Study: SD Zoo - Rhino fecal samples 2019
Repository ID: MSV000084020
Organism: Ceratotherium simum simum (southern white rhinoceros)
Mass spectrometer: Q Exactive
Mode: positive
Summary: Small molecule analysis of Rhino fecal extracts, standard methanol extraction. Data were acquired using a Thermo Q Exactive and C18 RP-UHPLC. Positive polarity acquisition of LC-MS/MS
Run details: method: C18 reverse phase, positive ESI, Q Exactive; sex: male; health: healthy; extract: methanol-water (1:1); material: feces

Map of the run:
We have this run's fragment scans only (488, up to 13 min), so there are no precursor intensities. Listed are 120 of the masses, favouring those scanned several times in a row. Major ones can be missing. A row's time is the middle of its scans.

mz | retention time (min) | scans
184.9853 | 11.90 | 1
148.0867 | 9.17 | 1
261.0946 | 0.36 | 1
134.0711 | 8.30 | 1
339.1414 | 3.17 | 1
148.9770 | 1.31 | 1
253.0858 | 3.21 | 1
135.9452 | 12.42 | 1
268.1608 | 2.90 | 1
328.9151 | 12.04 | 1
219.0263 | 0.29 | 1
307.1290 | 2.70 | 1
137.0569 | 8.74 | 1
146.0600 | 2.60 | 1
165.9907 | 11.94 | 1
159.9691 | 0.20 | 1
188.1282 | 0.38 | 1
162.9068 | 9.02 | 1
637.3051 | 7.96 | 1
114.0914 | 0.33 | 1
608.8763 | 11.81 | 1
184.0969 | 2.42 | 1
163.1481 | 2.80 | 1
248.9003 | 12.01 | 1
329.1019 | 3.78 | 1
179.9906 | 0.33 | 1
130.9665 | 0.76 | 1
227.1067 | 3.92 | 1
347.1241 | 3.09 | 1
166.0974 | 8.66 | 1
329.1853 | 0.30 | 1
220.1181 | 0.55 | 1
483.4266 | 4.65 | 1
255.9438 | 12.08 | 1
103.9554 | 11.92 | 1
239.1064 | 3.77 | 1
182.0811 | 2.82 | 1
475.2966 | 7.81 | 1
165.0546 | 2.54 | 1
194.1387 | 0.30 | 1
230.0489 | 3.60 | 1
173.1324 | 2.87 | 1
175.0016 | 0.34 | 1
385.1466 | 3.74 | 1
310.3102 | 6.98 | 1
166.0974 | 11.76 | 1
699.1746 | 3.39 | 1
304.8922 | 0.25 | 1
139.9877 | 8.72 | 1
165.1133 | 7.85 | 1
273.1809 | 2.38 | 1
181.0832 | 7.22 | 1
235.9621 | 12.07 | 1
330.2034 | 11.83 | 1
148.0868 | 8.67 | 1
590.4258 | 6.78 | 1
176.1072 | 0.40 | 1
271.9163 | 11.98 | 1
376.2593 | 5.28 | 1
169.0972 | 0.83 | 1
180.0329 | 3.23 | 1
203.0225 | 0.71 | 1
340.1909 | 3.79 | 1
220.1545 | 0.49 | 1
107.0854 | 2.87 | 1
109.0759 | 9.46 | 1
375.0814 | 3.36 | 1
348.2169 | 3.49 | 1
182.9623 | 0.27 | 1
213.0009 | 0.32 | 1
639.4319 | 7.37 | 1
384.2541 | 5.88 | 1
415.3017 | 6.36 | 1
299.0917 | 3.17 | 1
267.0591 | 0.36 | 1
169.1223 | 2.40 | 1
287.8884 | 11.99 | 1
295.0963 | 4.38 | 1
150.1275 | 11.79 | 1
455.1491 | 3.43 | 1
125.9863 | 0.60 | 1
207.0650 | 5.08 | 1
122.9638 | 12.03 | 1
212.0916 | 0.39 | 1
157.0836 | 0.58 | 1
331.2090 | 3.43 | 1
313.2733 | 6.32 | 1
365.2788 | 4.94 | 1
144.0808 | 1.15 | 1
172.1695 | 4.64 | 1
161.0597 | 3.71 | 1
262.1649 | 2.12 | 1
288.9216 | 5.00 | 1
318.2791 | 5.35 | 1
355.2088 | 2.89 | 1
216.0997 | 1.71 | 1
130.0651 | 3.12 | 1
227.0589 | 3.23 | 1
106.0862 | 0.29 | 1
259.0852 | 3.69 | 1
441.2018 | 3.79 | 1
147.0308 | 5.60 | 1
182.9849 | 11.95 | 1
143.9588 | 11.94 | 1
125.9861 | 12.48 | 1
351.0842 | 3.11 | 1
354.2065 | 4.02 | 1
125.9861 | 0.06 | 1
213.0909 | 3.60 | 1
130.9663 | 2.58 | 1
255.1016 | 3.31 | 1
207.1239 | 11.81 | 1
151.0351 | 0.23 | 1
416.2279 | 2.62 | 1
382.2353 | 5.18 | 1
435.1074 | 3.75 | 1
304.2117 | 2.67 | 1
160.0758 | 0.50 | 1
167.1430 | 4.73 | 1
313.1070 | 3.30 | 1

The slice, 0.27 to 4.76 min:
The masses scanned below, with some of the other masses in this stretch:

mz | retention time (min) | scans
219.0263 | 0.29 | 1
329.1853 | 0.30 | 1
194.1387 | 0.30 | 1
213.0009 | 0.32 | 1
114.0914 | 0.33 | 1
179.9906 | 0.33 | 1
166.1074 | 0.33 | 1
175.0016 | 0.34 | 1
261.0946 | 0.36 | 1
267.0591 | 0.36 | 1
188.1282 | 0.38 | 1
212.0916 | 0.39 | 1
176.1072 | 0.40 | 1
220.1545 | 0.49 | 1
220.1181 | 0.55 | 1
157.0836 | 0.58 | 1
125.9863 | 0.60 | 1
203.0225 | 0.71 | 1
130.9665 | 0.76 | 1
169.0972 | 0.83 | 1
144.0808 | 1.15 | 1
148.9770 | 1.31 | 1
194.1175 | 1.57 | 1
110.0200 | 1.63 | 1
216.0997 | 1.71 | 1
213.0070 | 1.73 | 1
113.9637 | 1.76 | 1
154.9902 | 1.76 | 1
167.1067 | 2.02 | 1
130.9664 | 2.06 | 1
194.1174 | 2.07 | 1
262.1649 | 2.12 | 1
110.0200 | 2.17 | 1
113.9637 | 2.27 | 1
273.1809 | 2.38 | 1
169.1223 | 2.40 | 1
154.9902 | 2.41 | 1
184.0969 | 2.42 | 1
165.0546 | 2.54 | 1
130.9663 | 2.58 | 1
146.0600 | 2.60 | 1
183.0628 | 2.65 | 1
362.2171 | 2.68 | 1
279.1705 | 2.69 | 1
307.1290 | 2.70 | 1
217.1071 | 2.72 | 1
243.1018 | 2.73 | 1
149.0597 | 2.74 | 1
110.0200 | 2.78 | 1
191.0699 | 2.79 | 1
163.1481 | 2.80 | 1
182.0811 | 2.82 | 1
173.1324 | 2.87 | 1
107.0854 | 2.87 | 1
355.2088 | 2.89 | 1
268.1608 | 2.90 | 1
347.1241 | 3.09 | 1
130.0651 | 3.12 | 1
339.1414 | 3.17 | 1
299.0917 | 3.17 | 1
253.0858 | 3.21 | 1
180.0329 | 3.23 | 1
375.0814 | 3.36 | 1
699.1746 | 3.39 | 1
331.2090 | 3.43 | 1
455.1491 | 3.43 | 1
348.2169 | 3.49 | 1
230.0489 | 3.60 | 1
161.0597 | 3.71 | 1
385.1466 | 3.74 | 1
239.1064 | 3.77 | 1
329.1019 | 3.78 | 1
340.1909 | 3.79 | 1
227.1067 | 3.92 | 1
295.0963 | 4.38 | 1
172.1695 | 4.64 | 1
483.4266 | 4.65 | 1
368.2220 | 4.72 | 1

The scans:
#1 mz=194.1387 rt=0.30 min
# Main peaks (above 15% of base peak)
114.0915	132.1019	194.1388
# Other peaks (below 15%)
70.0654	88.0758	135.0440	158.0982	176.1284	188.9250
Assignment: Ion C8H20NO4+, likely [M+H]+ of C8H19NO4; structure open. (p = 0.97).
Annotated peaks:
- 70.0654: C4H8N+
- 88.0758: C4H10NO+ (loss of C4H10O3)
- 114.0915: C6H12NO+
- 132.1019: C6H14NO2+ (loss of C2H6O2)
- 176.1284: C8H18NO3+ (loss of H2O)
- 194.1388: C8H20NO4+ (precursor)
Candidates for C8H19NO4 [M+H]+, with the chance of each:
- 0.35 2-[2-(2-hydroxyethoxy)ethyl-(2-hydroxyethyl)amino]ethanol, OCCOCCN(CCO)CCO
- 0.65 none of these

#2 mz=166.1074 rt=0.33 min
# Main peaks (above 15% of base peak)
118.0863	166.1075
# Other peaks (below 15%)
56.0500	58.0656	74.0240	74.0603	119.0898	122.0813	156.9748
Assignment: Ion formula C6H16NO4+; adduct and structure open. (p = 1.00).
Annotated peaks:
- 56.0500: C3H6N+
- 58.0656: C3H8N+ (loss of C3H8O4)
- 74.0240: C2H4NO2+
- 74.0603: C3H8NO+ (loss of C3H8O3)
- 118.0863: C5H12NO2+ (loss of CH4O2)
- 122.0813: C4H12NO3+ (loss of C2H4O)
- 166.1075: C6H16NO4+ (precursor)
Candidates for C6H15NO4 [M+H]+, with the chance of each:
- 0.48 2-hydroxy-N,N-bis(2-hydroxyethyl)ethanamine oxide, [O-][N+](CCO)(CCO)CCO
- 0.52 none of these

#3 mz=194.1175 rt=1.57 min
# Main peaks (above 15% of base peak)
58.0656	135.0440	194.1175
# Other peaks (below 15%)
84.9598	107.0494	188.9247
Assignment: [M]+ of C11H16NO2; best candidate, uncertain: (4-carboxyphenyl)methyl-trimethylazanium, C[N+](C)(C)Cc1ccc(C(=O)O)cc1. (p = 0.57).
Annotated peaks:
- 58.0656: C3H8N+ (loss of C8H8O2)
- 107.0494: C7H7O+ (loss of C4H9NO)
- 135.0440: C8H7O2+ (loss of C3H9N)
- 194.1175: C11H16NO2+ (precursor)
Candidates for C11H16NO2 [M]+, with the chance of each:
- 0.57 (4-carboxyphenyl)methyl-trimethylazanium, C[N+](C)(C)Cc1ccc(C(=O)O)cc1
- 0.06 (3-carboxyphenyl)methyl-trimethylazanium, C[N+](C)(C)Cc1cccc(C(=O)O)c1
- 0.37 none of these

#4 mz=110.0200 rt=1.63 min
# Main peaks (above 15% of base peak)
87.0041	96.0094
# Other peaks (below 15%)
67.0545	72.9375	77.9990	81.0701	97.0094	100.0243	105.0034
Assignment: Reads as inorganic or metal-containing ion. A better scan would help confirm this. (p = 0.89)

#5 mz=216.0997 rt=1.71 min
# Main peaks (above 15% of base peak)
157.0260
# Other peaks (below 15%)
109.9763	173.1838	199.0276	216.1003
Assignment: Ion formula probably C11H15NNaO2+. (p = 0.59).
Annotated peaks:
- 157.0260: C8H6NaO2+ (loss of C3H9N)
- 216.1003: C11H15NNaO2+ (precursor)

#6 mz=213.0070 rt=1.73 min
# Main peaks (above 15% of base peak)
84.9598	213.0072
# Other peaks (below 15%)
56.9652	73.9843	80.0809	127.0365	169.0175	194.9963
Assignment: Reads as inorganic or metal-containing ion. A better scan would help confirm this. (p = 0.78)

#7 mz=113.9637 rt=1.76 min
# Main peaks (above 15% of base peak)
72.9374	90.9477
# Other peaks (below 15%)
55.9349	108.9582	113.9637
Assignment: Reads as iron adduct ion (FeC2H4NO+). (p = 0.97)

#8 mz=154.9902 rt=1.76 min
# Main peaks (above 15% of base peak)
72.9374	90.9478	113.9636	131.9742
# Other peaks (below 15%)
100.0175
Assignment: Reads as inorganic or metal-containing ion. (p = 0.80)

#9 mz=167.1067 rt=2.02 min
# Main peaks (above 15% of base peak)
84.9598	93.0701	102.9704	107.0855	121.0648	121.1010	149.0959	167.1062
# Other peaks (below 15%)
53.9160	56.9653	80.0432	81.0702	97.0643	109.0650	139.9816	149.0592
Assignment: Ion formula C10H15O2+; adduct and structure open. (p = 1.00).
Annotated peaks:
- 81.0702: C6H9+ (loss of C4H6O2)
- 93.0701: C7H9+ (loss of C3H6O2)
- 97.0643: C6H9O+ (loss of C4H6O)
- 107.0855: C8H11+ (loss of C2H4O2)
- 109.0650: C7H9O+ (loss of C3H6O)
- 121.0648: C8H9O+ (loss of C2H6O)
- 121.1010: C9H13+ (loss of CH2O2)
- 149.0959: C10H13O+ (loss of H2O)
- 167.1062: C10H15O2+ (precursor)

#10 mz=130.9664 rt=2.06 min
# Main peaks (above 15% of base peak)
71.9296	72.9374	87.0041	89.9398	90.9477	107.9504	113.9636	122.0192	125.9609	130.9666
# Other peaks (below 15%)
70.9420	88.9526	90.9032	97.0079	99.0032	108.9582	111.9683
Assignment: Reads as inorganic or metal-containing ion. (p = 0.80)

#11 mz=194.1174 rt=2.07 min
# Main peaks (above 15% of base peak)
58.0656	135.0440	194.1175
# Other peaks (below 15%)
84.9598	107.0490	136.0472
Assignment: [M]+ of C11H16NO2; best candidate, uncertain: (4-carboxyphenyl)methyl-trimethylazanium, C[N+](C)(C)Cc1ccc(C(=O)O)cc1. (p = 0.57).
Annotated peaks:
- 58.0656: C3H8N+ (loss of C8H8O2)
- 107.0490: C7H7O+ (loss of C4H9NO)
- 135.0440: C8H7O2+ (loss of C3H9N)
- 194.1175: C11H16NO2+ (precursor)
Candidates for C11H16NO2 [M]+, with the chance of each:
- 0.57 (4-carboxyphenyl)methyl-trimethylazanium, C[N+](C)(C)Cc1ccc(C(=O)O)cc1
- 0.06 (3-carboxyphenyl)methyl-trimethylazanium, C[N+](C)(C)Cc1cccc(C(=O)O)c1
- 0.37 none of these

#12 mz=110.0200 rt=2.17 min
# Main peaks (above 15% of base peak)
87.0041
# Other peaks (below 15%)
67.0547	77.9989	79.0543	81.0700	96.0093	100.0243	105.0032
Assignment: Reads as inorganic or metal-containing ion. A better scan would help confirm this. (p = 0.90)

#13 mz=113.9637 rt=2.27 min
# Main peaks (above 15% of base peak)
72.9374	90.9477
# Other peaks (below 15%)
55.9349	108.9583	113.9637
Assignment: Reads as iron adduct ion (FeC2H4NO+). (p = 0.97)

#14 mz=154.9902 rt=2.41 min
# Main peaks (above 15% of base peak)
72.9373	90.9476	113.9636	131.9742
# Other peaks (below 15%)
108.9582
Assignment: Reads as inorganic or metal-containing ion. (p = 0.80)

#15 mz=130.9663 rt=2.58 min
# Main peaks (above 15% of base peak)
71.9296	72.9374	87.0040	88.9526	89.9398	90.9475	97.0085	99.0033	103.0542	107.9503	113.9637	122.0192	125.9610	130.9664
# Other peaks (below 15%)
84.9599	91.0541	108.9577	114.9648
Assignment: Reads as inorganic or metal-containing ion. (p = 0.80)

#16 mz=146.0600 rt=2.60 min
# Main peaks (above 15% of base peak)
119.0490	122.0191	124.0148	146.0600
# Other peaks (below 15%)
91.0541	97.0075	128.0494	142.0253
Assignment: Ion formula C9H8NO+; adduct and structure open.

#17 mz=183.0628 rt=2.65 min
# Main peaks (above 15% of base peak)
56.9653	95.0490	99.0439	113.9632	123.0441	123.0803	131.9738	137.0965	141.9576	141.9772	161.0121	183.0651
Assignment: Small ions: 99.0439 C5H7O2+.

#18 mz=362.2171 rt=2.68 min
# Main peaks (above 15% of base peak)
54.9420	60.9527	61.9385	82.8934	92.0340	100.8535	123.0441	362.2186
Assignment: Ion formula C17H32NO7+; adduct and structure open. A better scan would help confirm this. Much of the strong signal is not assigned to this ion.

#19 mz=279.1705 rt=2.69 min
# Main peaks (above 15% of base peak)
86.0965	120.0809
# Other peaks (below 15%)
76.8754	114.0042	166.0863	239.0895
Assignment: [M+H]+ of C15H22N2O3; a weak lead is H-Phe-Leu-OH, CC(C)CC(NC(=O)C(N)Cc1ccccc1)C(=O)O or something close to it. (p = 0.54).
Annotated peaks:
- 86.0965: C5H12N+ (loss of C10H11NO3)
- 120.0809: C8H10N+ (loss of C7H13NO3)
- 166.0863: C9H12NO2+ (loss of C6H11NO)

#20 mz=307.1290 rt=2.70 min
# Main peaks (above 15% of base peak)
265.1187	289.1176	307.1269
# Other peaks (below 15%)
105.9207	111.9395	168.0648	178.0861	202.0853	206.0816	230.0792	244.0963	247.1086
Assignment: Losses from the precursor: H2O to 289.1176, C2H2O to 265.1187, C2H4O2 to 247.1086, C5H7NO3 to 178.0861.

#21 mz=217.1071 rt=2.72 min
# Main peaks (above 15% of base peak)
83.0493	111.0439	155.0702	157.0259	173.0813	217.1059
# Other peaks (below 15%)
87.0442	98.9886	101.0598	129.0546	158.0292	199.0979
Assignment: Ion C10H17O5+, likely [M+H]+ of C10H16O5; structure open. (p = 0.79).
Annotated peaks:
- 83.0493: C5H7O+ (loss of C5H10O4)
- 87.0442: C4H7O2+ (loss of C6H10O3)
- 101.0598: C5H9O2+ (loss of C5H8O3)
- 111.0439: C6H7O2+ (loss of C4H10O3)
- 129.0546: C6H9O3+ (loss of C4H8O2)
- 155.0702: C8H11O3+ (loss of C2H6O2)
- 173.0813: C8H13O4+ (loss of C2H4O)
- 217.1059: C10H17O5+ (precursor)

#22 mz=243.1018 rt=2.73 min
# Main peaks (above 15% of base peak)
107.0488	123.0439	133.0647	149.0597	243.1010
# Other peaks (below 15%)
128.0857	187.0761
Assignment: Ion formula C15H15O3+; adduct and structure open. (p = 1.00).
Annotated peaks:
- 107.0488: C7H7O+ (loss of C8H8O2)
- 123.0439: C7H7O2+ (loss of C8H8O)
- 133.0647: C9H9O+ (loss of C6H6O2)
- 149.0597: C9H9O2+ (loss of C6H6O)
- 187.0761: C12H11O2+ (loss of C3H4O)
- 243.1010: C15H15O3+ (precursor)

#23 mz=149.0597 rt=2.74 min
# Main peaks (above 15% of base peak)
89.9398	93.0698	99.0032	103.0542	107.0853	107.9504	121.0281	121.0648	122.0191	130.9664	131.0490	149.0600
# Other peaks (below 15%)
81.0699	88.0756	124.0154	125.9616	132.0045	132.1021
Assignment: Ion formula C9H9O2+; adduct and structure open.

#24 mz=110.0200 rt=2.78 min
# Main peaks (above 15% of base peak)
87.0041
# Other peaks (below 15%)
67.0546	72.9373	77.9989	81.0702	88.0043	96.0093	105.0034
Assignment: Reads as inorganic or metal-containing ion. A better scan would help confirm this. (p = 0.90)

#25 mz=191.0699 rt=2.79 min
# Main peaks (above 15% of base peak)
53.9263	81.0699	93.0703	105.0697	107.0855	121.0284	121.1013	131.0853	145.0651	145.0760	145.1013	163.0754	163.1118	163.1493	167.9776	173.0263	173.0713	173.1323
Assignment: Ion formula C11H11O3+; adduct and structure open. A better scan would help confirm this.

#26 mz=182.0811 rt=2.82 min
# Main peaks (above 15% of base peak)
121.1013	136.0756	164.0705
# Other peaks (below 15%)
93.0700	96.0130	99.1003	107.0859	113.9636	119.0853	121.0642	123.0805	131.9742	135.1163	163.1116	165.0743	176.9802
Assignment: Ion C9H12NO3+, likely [M+H]+ of C9H11NO3; structure open. (p = 0.86).
Annotated peaks:
- 93.0700: C7H9+ (loss of C2H3NO3)
- 107.0859: C8H11+ (loss of CHNO3)
- 121.0642: C8H9O+ (loss of CH3NO2)
- 123.0805: C8H11O+ (loss of CHNO2)
- 136.0756: C8H10NO+ (loss of CH2O2)
- 164.0705: C9H10NO2+ (loss of H2O)

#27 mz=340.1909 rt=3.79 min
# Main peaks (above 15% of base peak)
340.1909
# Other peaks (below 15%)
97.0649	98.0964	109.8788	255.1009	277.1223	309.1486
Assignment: Precursor ion composition C21H26NO3+; no structure assigned.
Annotated peaks:
- 97.0649: C6H9O+
- 98.0964: C6H12N+
- 255.1009: C16H15O3+ (loss of C5H11N)
- 277.1223: C19H17O2+
- 309.1486: C20H21O3+ (loss of CH5N)
- 340.1909: C21H26NO3+ (precursor)

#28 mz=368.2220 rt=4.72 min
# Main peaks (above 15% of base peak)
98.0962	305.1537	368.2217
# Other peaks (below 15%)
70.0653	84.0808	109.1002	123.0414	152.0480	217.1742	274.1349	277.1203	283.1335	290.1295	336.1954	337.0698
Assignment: Ion formula probably C23H30NO3+. (p = 0.60).
Annotated peaks:
- 70.0653: C4H8N+
- 84.0808: C5H10N+
- 98.0962: C6H12N+
- 274.1349: C20H18O+•
- 283.1335: C18H19O3+ (loss of C5H11N)
- 290.1295: C20H18O2+•
- 305.1537: C21H21O2+
- 336.1954: C22H26NO2+ (loss of CH4O)
- 368.2217: C23H30NO3+ (precursor)

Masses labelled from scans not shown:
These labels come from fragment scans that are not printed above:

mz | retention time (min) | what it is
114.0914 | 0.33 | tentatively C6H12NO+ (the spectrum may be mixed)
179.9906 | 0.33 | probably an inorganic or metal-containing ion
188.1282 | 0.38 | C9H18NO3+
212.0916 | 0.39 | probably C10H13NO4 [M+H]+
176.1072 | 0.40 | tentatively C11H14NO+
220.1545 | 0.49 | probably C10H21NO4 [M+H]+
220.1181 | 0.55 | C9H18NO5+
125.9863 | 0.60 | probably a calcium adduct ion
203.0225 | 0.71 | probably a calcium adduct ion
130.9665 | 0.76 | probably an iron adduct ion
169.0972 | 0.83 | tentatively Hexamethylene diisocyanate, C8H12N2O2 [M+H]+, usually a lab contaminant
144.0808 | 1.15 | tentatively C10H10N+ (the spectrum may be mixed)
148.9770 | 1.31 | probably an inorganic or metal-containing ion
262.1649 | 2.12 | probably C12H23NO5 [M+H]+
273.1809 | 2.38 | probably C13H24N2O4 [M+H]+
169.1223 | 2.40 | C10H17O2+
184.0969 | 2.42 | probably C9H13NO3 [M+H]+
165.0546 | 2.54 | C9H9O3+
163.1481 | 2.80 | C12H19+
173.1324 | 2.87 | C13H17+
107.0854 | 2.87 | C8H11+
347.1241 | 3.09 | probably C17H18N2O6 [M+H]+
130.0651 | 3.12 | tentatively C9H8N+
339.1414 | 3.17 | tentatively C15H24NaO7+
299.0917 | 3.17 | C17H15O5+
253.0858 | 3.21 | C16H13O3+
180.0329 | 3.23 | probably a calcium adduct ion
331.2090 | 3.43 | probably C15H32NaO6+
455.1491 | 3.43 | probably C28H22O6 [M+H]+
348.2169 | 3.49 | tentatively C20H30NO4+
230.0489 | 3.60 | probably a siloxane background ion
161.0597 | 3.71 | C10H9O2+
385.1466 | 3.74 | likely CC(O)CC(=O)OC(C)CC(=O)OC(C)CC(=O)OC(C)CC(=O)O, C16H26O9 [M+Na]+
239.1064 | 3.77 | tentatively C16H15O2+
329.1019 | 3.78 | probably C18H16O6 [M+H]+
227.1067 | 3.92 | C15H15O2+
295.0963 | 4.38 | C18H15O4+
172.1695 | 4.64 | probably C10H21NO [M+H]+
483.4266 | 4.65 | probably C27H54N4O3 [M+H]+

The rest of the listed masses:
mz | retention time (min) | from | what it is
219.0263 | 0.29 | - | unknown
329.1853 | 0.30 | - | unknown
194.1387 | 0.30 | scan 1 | probably C8H19NO4 [M+H]+
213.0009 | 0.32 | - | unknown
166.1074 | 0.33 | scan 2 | C6H16NO4+
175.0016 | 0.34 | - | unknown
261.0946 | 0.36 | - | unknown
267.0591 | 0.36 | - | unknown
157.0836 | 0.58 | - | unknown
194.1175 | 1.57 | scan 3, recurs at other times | tentatively (4-carboxyphenyl)methyl-trimethylazanium, C11H16NO2 [M]+, usually a lab contaminant (perhaps background, or a peak's tail)
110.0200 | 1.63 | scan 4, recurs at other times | probably an inorganic or metal-containing ion (perhaps background, or a peak's tail)
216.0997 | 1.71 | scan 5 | tentatively C11H15NNaO2+
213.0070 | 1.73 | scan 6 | probably an inorganic or metal-containing ion
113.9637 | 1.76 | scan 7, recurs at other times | probably an iron adduct ion (perhaps background, or a peak's tail)
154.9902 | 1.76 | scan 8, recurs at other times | probably an inorganic or metal-containing ion (perhaps background, or a peak's tail)
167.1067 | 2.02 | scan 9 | C10H15O2+
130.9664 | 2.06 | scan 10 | probably an inorganic or metal-containing ion
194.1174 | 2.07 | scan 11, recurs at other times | tentatively (4-carboxyphenyl)methyl-trimethylazanium, C11H16NO2 [M]+, usually a lab contaminant (perhaps background, or a peak's tail)
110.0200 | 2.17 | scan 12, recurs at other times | probably an inorganic or metal-containing ion (perhaps background, or a peak's tail)
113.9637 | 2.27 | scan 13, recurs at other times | probably an iron adduct ion (perhaps background, or a peak's tail)
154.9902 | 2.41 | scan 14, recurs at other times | probably an inorganic or metal-containing ion (perhaps background, or a peak's tail)
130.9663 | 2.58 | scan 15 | probably an inorganic or metal-containing ion
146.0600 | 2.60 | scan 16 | probably C9H8NO+
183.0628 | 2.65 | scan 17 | unknown
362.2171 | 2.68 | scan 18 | probably C17H32NO7+ (the spectrum may be mixed)
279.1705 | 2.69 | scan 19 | tentatively H-Phe-Leu-OH or an isomer, C15H22N2O3 [M+H]+
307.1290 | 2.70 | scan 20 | unknown
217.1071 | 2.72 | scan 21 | probably C10H16O5 [M+H]+
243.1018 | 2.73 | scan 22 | C15H15O3+
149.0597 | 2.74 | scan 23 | probably C9H9O2+
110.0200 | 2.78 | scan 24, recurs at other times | probably an inorganic or metal-containing ion (perhaps background, or a peak's tail)
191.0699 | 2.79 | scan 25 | probably C11H11O3+
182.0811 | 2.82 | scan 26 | probably C9H11NO3 [M+H]+
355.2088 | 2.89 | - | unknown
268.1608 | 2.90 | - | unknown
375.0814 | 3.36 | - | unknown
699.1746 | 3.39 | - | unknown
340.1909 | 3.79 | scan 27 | C21H26NO3+
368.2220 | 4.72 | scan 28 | tentatively C23H30NO3+